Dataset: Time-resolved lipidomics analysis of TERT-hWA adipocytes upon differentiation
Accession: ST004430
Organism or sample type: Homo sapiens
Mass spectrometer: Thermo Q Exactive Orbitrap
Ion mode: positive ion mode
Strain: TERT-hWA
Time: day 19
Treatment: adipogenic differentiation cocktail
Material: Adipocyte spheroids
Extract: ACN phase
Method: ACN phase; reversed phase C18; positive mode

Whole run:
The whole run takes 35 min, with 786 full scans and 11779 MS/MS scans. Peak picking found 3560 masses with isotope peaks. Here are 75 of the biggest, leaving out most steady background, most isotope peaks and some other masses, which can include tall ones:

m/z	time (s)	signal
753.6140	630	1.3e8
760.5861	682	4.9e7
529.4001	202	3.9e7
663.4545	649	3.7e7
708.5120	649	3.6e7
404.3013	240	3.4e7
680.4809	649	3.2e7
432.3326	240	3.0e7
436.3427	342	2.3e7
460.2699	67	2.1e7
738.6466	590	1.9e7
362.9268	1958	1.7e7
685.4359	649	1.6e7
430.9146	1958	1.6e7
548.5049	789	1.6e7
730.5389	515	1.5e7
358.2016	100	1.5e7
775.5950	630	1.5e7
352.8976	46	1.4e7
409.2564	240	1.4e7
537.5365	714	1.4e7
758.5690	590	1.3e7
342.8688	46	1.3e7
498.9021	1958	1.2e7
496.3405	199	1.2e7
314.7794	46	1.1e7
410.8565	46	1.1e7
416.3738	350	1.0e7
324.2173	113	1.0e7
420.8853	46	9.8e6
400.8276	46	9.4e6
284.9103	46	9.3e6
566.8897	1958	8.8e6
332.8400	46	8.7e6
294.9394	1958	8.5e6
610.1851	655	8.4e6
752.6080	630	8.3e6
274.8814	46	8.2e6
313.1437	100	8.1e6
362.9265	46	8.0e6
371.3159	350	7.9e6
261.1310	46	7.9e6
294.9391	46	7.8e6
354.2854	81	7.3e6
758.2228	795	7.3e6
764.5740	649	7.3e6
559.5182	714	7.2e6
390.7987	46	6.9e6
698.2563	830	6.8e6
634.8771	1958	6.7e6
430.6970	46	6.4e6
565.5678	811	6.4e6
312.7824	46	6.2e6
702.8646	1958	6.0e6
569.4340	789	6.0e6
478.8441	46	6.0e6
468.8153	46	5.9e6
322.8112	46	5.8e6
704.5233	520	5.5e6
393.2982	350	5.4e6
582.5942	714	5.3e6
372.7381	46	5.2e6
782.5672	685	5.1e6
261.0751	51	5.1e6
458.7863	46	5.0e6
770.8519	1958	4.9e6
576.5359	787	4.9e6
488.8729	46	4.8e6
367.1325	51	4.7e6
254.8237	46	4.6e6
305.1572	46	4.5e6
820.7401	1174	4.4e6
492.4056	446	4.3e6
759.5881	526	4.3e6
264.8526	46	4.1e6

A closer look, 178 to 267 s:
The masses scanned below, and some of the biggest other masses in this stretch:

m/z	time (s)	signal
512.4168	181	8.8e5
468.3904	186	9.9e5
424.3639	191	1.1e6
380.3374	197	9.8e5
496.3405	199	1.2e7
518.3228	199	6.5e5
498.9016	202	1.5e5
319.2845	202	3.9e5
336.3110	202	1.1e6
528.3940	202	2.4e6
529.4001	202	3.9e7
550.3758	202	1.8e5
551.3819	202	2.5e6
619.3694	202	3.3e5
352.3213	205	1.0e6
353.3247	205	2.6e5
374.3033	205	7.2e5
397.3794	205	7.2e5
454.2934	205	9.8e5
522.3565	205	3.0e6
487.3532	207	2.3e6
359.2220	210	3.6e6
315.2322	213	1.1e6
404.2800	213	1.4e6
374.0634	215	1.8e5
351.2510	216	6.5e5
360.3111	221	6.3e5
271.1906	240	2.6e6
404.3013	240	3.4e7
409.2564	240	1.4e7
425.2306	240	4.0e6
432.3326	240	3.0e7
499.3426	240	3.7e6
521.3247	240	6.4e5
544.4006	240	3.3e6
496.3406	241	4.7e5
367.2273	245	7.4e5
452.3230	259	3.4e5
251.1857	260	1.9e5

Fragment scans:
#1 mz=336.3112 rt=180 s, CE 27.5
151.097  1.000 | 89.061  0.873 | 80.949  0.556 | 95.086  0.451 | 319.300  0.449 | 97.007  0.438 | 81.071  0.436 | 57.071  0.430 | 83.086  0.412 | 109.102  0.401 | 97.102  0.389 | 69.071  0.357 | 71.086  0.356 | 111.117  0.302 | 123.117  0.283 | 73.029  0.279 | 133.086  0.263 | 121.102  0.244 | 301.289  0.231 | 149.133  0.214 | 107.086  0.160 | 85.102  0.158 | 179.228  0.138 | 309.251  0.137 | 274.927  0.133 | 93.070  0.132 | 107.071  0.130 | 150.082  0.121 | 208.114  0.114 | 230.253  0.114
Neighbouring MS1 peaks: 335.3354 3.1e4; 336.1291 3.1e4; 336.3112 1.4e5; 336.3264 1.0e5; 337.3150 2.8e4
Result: C18H42NO4+; most likely C18H38O4 as [M+NH4]+. No structure assigned. The spectrum may be mixed.
Peaks: 57.071 C4H9+ | 69.071 C5H9+ | 71.086 C5H11+ | 73.029 C3H5O2+ | 81.071 C6H9+ | 83.086 C6H11+ | 85.102 C6H13+ | 93.070 C7H9+ | 95.086 C7H11+ | 97.102 C7H13+ | 107.071 C4H11O3+ | 107.086 C8H11+ | 109.102 C8H13+ | 111.117 C8H15+ | 121.102 C9H13+ | 123.117 C9H15+ | 149.133 C11H17+ | 151.097 C6H15O4+
Chance of each structure for C18H38O4 [M+NH4]+: Triethylene Glycol Monododecyl Ether, CCCCCCCCCCCCOCCOCCOCCO: 0.11 | none of these: 0.89

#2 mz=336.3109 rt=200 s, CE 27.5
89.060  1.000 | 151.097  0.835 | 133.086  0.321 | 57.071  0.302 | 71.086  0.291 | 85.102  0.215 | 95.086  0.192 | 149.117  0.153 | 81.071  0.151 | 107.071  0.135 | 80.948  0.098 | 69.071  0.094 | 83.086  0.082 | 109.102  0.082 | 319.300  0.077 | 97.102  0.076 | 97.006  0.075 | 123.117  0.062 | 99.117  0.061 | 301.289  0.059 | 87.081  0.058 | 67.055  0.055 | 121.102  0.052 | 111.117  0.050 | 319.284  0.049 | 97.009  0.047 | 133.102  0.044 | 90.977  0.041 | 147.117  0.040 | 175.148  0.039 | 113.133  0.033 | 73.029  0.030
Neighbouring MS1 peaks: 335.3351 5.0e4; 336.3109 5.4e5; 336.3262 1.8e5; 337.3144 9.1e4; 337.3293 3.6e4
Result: Likely Triethylene Glycol Monododecyl Ether, CCCCCCCCCCCCOCCOCCOCCO or a close isomer (C18H38O4, [M+NH4]+).
Peaks: 57.071 C4H9+ | 67.055 C5H7+ | 69.071 C5H9+ | 71.086 C5H11+ | 81.071 C6H9+ | 83.086 C6H11+ | 85.102 C6H13+ | 87.081 C5H11O+ | 95.086 C7H11+ | 97.102 C7H13+ | 99.117 C7H15+ | 107.071 C4H11O3+ | 109.102 C8H13+ | 111.117 C8H15+ | 121.102 C9H13+ | 123.117 C9H15+ | 133.102 C10H13+ | 149.117 C7H17O3+ | 151.097 C6H15O4+

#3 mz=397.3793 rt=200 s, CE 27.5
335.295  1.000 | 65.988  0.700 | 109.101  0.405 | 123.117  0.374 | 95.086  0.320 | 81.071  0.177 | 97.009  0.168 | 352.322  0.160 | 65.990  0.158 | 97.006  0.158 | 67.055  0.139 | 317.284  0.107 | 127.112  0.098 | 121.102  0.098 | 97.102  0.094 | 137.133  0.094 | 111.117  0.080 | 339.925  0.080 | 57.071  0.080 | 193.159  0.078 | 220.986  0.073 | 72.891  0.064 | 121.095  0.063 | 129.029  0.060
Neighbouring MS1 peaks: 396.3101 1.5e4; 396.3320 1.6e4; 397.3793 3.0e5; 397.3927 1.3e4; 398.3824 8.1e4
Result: Precursor loses C2H7N to 352.322. Fragments with one fitting formula: 137.133 C10H17+, 127.112 C8H15O+, 123.117 C9H15+, 121.102 C9H13+, 111.117 C8H15+, 109.101 C8H13+, 95.086 C7H11+, 81.071 C6H9+.

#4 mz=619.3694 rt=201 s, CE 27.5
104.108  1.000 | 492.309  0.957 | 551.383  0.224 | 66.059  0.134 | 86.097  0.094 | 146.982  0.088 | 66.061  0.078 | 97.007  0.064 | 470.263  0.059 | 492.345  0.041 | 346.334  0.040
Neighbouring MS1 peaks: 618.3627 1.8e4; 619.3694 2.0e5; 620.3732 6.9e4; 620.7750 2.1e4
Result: Fragments with one fitting formula: 104.108 C5H14NO+, 86.097 C5H12N+. Possible markers: 104.108 (choline).

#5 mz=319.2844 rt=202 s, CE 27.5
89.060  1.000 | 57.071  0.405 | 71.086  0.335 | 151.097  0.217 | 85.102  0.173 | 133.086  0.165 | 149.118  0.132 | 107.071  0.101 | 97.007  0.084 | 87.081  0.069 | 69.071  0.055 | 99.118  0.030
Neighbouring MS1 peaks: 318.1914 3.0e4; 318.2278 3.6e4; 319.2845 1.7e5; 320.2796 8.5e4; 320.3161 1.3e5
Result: Elutes with scan 2, and together they fit one molecule, C18H38O4, as [M+NH4]+ there and [M+H]+ here. That would make the ion C18H39O4+.
Peaks: 57.071 C4H9+ | 69.071 C5H9+ | 71.086 C5H11+ | 85.102 C6H13+ | 87.081 C5H11O+ | 107.071 C4H11O3+ | 149.118 C7H17O3+ | 151.097 C6H15O4+

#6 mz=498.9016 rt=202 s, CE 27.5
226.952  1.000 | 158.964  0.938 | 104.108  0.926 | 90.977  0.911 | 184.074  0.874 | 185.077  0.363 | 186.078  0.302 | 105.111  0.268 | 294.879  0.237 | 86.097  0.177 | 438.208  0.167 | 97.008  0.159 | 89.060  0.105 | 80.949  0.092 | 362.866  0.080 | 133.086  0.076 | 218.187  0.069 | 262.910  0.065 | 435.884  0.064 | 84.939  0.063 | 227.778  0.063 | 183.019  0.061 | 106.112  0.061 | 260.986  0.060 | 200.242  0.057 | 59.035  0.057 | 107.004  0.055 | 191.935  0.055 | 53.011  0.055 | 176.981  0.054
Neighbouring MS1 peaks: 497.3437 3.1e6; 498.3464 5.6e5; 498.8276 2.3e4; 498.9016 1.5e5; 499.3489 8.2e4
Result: Reads as salt cluster ion. A better scan would help confirm this.

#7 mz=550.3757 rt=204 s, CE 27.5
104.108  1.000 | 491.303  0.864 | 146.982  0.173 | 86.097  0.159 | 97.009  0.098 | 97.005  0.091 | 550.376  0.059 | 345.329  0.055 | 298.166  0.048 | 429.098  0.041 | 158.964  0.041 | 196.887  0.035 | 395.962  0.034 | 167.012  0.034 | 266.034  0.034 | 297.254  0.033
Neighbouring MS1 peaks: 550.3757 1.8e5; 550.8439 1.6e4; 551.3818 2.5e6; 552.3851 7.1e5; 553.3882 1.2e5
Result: Precursor loses C3H9N to 491.303. Fragments with one fitting formula: 104.108 C5H14NO+. Possible markers: 104.108 (choline).

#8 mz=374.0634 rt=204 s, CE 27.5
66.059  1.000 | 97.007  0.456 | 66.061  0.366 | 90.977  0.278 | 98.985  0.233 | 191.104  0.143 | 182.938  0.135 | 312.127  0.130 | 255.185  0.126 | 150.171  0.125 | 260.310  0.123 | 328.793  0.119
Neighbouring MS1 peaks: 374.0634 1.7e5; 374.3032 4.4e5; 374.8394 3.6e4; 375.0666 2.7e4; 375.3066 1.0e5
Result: Reads as inorganic or metal-containing ion. A better scan would help confirm this. The spectrum may be mixed.

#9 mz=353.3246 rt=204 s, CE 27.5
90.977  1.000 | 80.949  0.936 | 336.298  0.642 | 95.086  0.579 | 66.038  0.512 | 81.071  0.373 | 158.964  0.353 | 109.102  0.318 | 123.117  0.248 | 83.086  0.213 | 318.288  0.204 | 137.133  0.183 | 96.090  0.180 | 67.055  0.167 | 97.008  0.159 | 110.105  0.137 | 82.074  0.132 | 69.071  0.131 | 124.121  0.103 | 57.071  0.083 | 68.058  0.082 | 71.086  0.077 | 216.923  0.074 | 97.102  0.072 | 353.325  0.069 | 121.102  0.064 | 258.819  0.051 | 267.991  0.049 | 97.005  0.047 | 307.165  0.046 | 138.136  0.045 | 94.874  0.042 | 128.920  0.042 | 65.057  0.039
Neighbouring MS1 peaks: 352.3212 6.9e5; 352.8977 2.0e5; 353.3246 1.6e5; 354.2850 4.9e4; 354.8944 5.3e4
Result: The ion is C22H42NO2+. What was isolated is the M+1 isotope of that ion. The spectrum may be mixed.

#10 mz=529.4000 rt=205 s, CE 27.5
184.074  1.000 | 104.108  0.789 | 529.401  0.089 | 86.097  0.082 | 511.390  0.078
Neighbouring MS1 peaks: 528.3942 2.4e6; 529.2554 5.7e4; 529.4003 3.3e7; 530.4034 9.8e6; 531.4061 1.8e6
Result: Tentative formulas, best first: C32H53N2O4+, score 0.72. If right, neutral C32H52N2O4, [M+H]+. If C32H53N2O4+: peaks explained: 511.390 C32H51N2O3+, 104.108 C5H14NO+, 86.097 C5H12N+.

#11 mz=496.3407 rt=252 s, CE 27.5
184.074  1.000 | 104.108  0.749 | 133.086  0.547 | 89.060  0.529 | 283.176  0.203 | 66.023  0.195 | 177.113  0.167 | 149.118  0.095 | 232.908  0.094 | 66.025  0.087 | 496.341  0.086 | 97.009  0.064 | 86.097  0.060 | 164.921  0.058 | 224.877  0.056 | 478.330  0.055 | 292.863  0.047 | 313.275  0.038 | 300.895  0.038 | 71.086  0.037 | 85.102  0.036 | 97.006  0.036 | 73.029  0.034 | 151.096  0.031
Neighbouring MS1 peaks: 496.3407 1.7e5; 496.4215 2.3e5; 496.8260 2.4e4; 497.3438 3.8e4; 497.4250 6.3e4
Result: The ion is C24H51NO7P+.
Peaks: 86.097 C5H12N+ | 104.108 C5H14NO+ | 149.118 C7H17O3+ | 184.074 C5H15NO4P+ | 478.330 C24H49NO6P+ (loss of H2O) | 496.341 precursor

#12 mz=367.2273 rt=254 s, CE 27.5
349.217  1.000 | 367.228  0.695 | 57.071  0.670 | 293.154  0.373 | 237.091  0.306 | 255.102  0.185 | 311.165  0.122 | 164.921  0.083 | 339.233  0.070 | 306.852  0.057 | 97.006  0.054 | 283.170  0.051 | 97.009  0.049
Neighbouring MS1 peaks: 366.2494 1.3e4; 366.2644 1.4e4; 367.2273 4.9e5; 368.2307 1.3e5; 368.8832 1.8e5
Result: The ion is C24H31O3+.
Peaks: 57.071 C4H9+ | 237.091 C16H13O2+ | 255.102 C16H15O3+ | 283.170 C19H23O2+ (loss of C5H8O) | 293.154 C20H21O2+ (loss of C4H10O) | 311.165 C20H23O3+ (loss of C4H8) | 339.233 C23H31O2+ (loss of CO) | 349.217 C24H29O2+ (loss of H2O) | 367.228 precursor

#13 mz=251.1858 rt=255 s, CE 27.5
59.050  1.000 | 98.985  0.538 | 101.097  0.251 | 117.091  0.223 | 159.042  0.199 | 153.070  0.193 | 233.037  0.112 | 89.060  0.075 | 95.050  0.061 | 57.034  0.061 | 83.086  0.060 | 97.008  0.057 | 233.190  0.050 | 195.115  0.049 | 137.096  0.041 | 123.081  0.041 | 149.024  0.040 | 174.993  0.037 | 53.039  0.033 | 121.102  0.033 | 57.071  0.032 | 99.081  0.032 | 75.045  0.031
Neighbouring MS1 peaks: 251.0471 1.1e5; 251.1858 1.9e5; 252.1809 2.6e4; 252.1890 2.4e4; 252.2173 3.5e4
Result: C12H27O5+; most likely C12H26O5 as [M+H]+. No structure assigned.
Peaks: 57.034 C3H5O+ | 59.050 C3H7O+ | 83.086 C6H11+ | 89.060 C4H9O2+ | 95.050 C6H7O+ | 101.097 C6H13O+ | 117.091 C6H13O2+ | 123.081 C8H11O+ | 137.096 C9H13O+
Chance of each structure for C12H26O5 [M+H]+: Tetrapropylene glycol, CC(O)COC(C)COC(C)COC(C)CO: 0.31 | 1-[2-[2-(2-hydroxypropoxy)propoxy]propoxy]propan-2-ol, CC(O)COCC(C)OCC(C)OCC(C)O: 0.06 | 3-[3-[3-(3-hydroxypropoxy)propoxy]propoxy]propan-1-ol, OCCCOCCCOCCCOCCCO: 0.05 | CC(O)COC(C)COCC(C)OCC(C)O: 0.03 | none of these: 0.55

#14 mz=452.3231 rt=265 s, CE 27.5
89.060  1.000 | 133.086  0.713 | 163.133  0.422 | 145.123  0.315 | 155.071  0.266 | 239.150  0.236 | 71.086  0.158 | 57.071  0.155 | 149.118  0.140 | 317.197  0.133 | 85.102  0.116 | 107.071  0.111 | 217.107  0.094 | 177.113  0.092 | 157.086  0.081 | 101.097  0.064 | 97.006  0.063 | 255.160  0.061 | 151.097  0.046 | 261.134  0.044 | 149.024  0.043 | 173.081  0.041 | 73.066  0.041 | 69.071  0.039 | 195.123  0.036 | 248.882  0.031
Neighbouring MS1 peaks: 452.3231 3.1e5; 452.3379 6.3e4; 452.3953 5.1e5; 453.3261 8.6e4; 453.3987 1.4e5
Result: [M+NH4]+ of C22H42O8, probably Bis[2-(2-butoxyethoxy)ethyl] hexandioate, CCCCOCCOCCOC(=O)CCCCC(=O)OCCOCCOCCCC. The spectrum may be mixed.
Peaks: 57.071 C4H9+ | 71.086 C5H11+ | 73.066 C4H9O+ | 85.102 C6H13+ | 89.060 C4H9O2+ | 101.097 C6H13O+ | 107.071 C4H11O3+ | 133.086 C6H13O3+ | 145.123 C8H17O2+ | 149.024 C8H5O3+ | 149.118 C7H17O3+ | 151.097 C6H15O4+ | 155.071 C8H11O3+ | 157.086 C8H13O3+ | 163.133 C8H19O3+ | 173.081 C8H13O4+ | 177.113 C8H17O4+ | 217.107 C10H17O5+ | 239.150 C10H23O6+
Chance of each structure for C22H42O8 [M+NH4]+: Bis[2-(2-butoxyethoxy)ethyl] hexandioate, CCCCOCCOCCOC(=O)CCCCC(=O)OCCOCCOCCCC: 0.71 | none of these: 0.29

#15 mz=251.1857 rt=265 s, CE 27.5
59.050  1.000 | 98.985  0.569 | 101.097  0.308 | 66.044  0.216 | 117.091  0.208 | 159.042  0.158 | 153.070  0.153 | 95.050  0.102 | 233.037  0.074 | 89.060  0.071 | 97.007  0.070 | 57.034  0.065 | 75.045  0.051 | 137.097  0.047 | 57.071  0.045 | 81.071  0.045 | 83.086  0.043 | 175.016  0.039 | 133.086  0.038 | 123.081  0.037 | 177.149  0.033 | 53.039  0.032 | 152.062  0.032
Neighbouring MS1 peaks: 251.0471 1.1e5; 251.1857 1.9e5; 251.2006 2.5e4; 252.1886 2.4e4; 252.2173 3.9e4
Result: C12H27O5+; most likely C12H26O5 as [M+H]+. No structure assigned. Likely class: Organooxygen compounds.
Peaks: 57.034 C3H5O+ | 57.071 C4H9+ | 59.050 C3H7O+ | 75.045 C3H7O2+ | 81.071 C6H9+ | 83.086 C6H11+ | 89.060 C4H9O2+ | 95.050 C6H7O+ | 101.097 C6H13O+ | 117.091 C6H13O2+ | 137.097 C9H13O+
Chance of each structure for C12H26O5 [M+H]+: Tetrapropylene glycol, CC(O)COC(C)COC(C)COC(C)CO: 0.31 | 1-[2-[2-(2-hydroxypropoxy)propoxy]propoxy]propan-2-ol, CC(O)COCC(C)OCC(C)OCC(C)O: 0.06 | 3-[3-[3-(3-hydroxypropoxy)propoxy]propoxy]propan-1-ol, OCCCOCCCOCCCOCCCO: 0.05 | CC(O)COC(C)COCC(C)OCC(C)O: 0.03 | none of these: 0.55

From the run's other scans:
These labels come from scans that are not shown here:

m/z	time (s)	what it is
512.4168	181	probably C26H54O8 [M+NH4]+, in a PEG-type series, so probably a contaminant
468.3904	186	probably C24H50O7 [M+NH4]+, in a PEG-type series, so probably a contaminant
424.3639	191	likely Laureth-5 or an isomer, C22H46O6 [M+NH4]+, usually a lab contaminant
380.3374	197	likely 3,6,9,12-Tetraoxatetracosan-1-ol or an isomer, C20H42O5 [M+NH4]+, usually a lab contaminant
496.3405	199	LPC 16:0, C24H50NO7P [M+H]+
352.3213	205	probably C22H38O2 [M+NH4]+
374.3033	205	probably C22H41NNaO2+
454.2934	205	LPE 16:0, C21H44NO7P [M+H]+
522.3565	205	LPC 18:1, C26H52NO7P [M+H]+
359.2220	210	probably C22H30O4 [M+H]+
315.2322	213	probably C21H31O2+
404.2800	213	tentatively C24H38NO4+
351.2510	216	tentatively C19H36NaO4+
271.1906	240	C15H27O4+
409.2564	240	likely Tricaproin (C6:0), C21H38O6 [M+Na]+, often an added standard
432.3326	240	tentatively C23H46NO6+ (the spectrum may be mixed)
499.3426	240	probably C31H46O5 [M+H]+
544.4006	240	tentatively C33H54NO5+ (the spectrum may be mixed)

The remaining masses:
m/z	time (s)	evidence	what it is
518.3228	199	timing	probably [M+Na]+ of the molecule that gives 496.3405 (LPC 16:0)
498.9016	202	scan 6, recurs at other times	probably a salt cluster ion (perhaps background, or a peak's tail)
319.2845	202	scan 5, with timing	probably [M+H]+ of the molecule that gives 336.3110 (likely Triethylene Glycol Monododecyl Ether or an isomer), usually a lab contaminant
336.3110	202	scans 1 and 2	likely Triethylene Glycol Monododecyl Ether or an isomer, C18H38O4 [M+NH4]+, usually a lab contaminant
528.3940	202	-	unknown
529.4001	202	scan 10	unknown
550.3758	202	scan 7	unknown
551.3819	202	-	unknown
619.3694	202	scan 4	unknown
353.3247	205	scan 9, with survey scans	probably an isotope peak of 352.3213
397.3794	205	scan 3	unknown
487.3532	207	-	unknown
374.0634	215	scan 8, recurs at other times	probably an inorganic or metal-containing ion (perhaps background, or a peak's tail)
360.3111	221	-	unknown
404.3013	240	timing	probably [M+NH4]+ of the molecule that gives 409.2564 (likely Tricaproin (C6:0)), often an added standard
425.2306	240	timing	probably [M+K]+ of the molecule that gives 409.2564 (likely Tricaproin (C6:0)), often an added standard
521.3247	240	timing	probably [M+Na]+ of the molecule that gives 499.3426 (C31H46O5)
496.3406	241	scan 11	C24H51NO7P+
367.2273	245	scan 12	C24H31O3+
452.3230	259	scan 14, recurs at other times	likely Bis[2-(2-butoxyethoxy)ethyl] hexandioate, C22H42O8 [M+NH4]+ (the spectrum may be mixed), usually a lab contaminant (perhaps background, or a peak's tail)
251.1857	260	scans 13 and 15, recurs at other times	probably C12H26O5 [M+H]+ (perhaps background, or a peak's tail)

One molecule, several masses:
- At 199 s, 2 masses probably come from one molecule, LPC 16:0 (C24H50NO7P): 496.3405 [M+H]+ and 518.3228 [M+Na]+.
- At 202 s, 2 masses probably come from one molecule, likely Triethylene Glycol Monododecyl Ether or an isomer (C18H38O4), usually a lab contaminant: 336.3110 [M+NH4]+ and 319.2845 [M+H]+.
- At 240 s, 3 masses probably come from one molecule, likely Tricaproin (C6:0) (C21H38O6), often an added standard: 409.2564 [M+Na]+, 404.3013 [M+NH4]+ and 425.2306 [M+K]+.
- At 240 s, 2 masses probably come from one molecule, C31H46O5: 499.3426 [M+H]+ and 521.3247 [M+Na]+.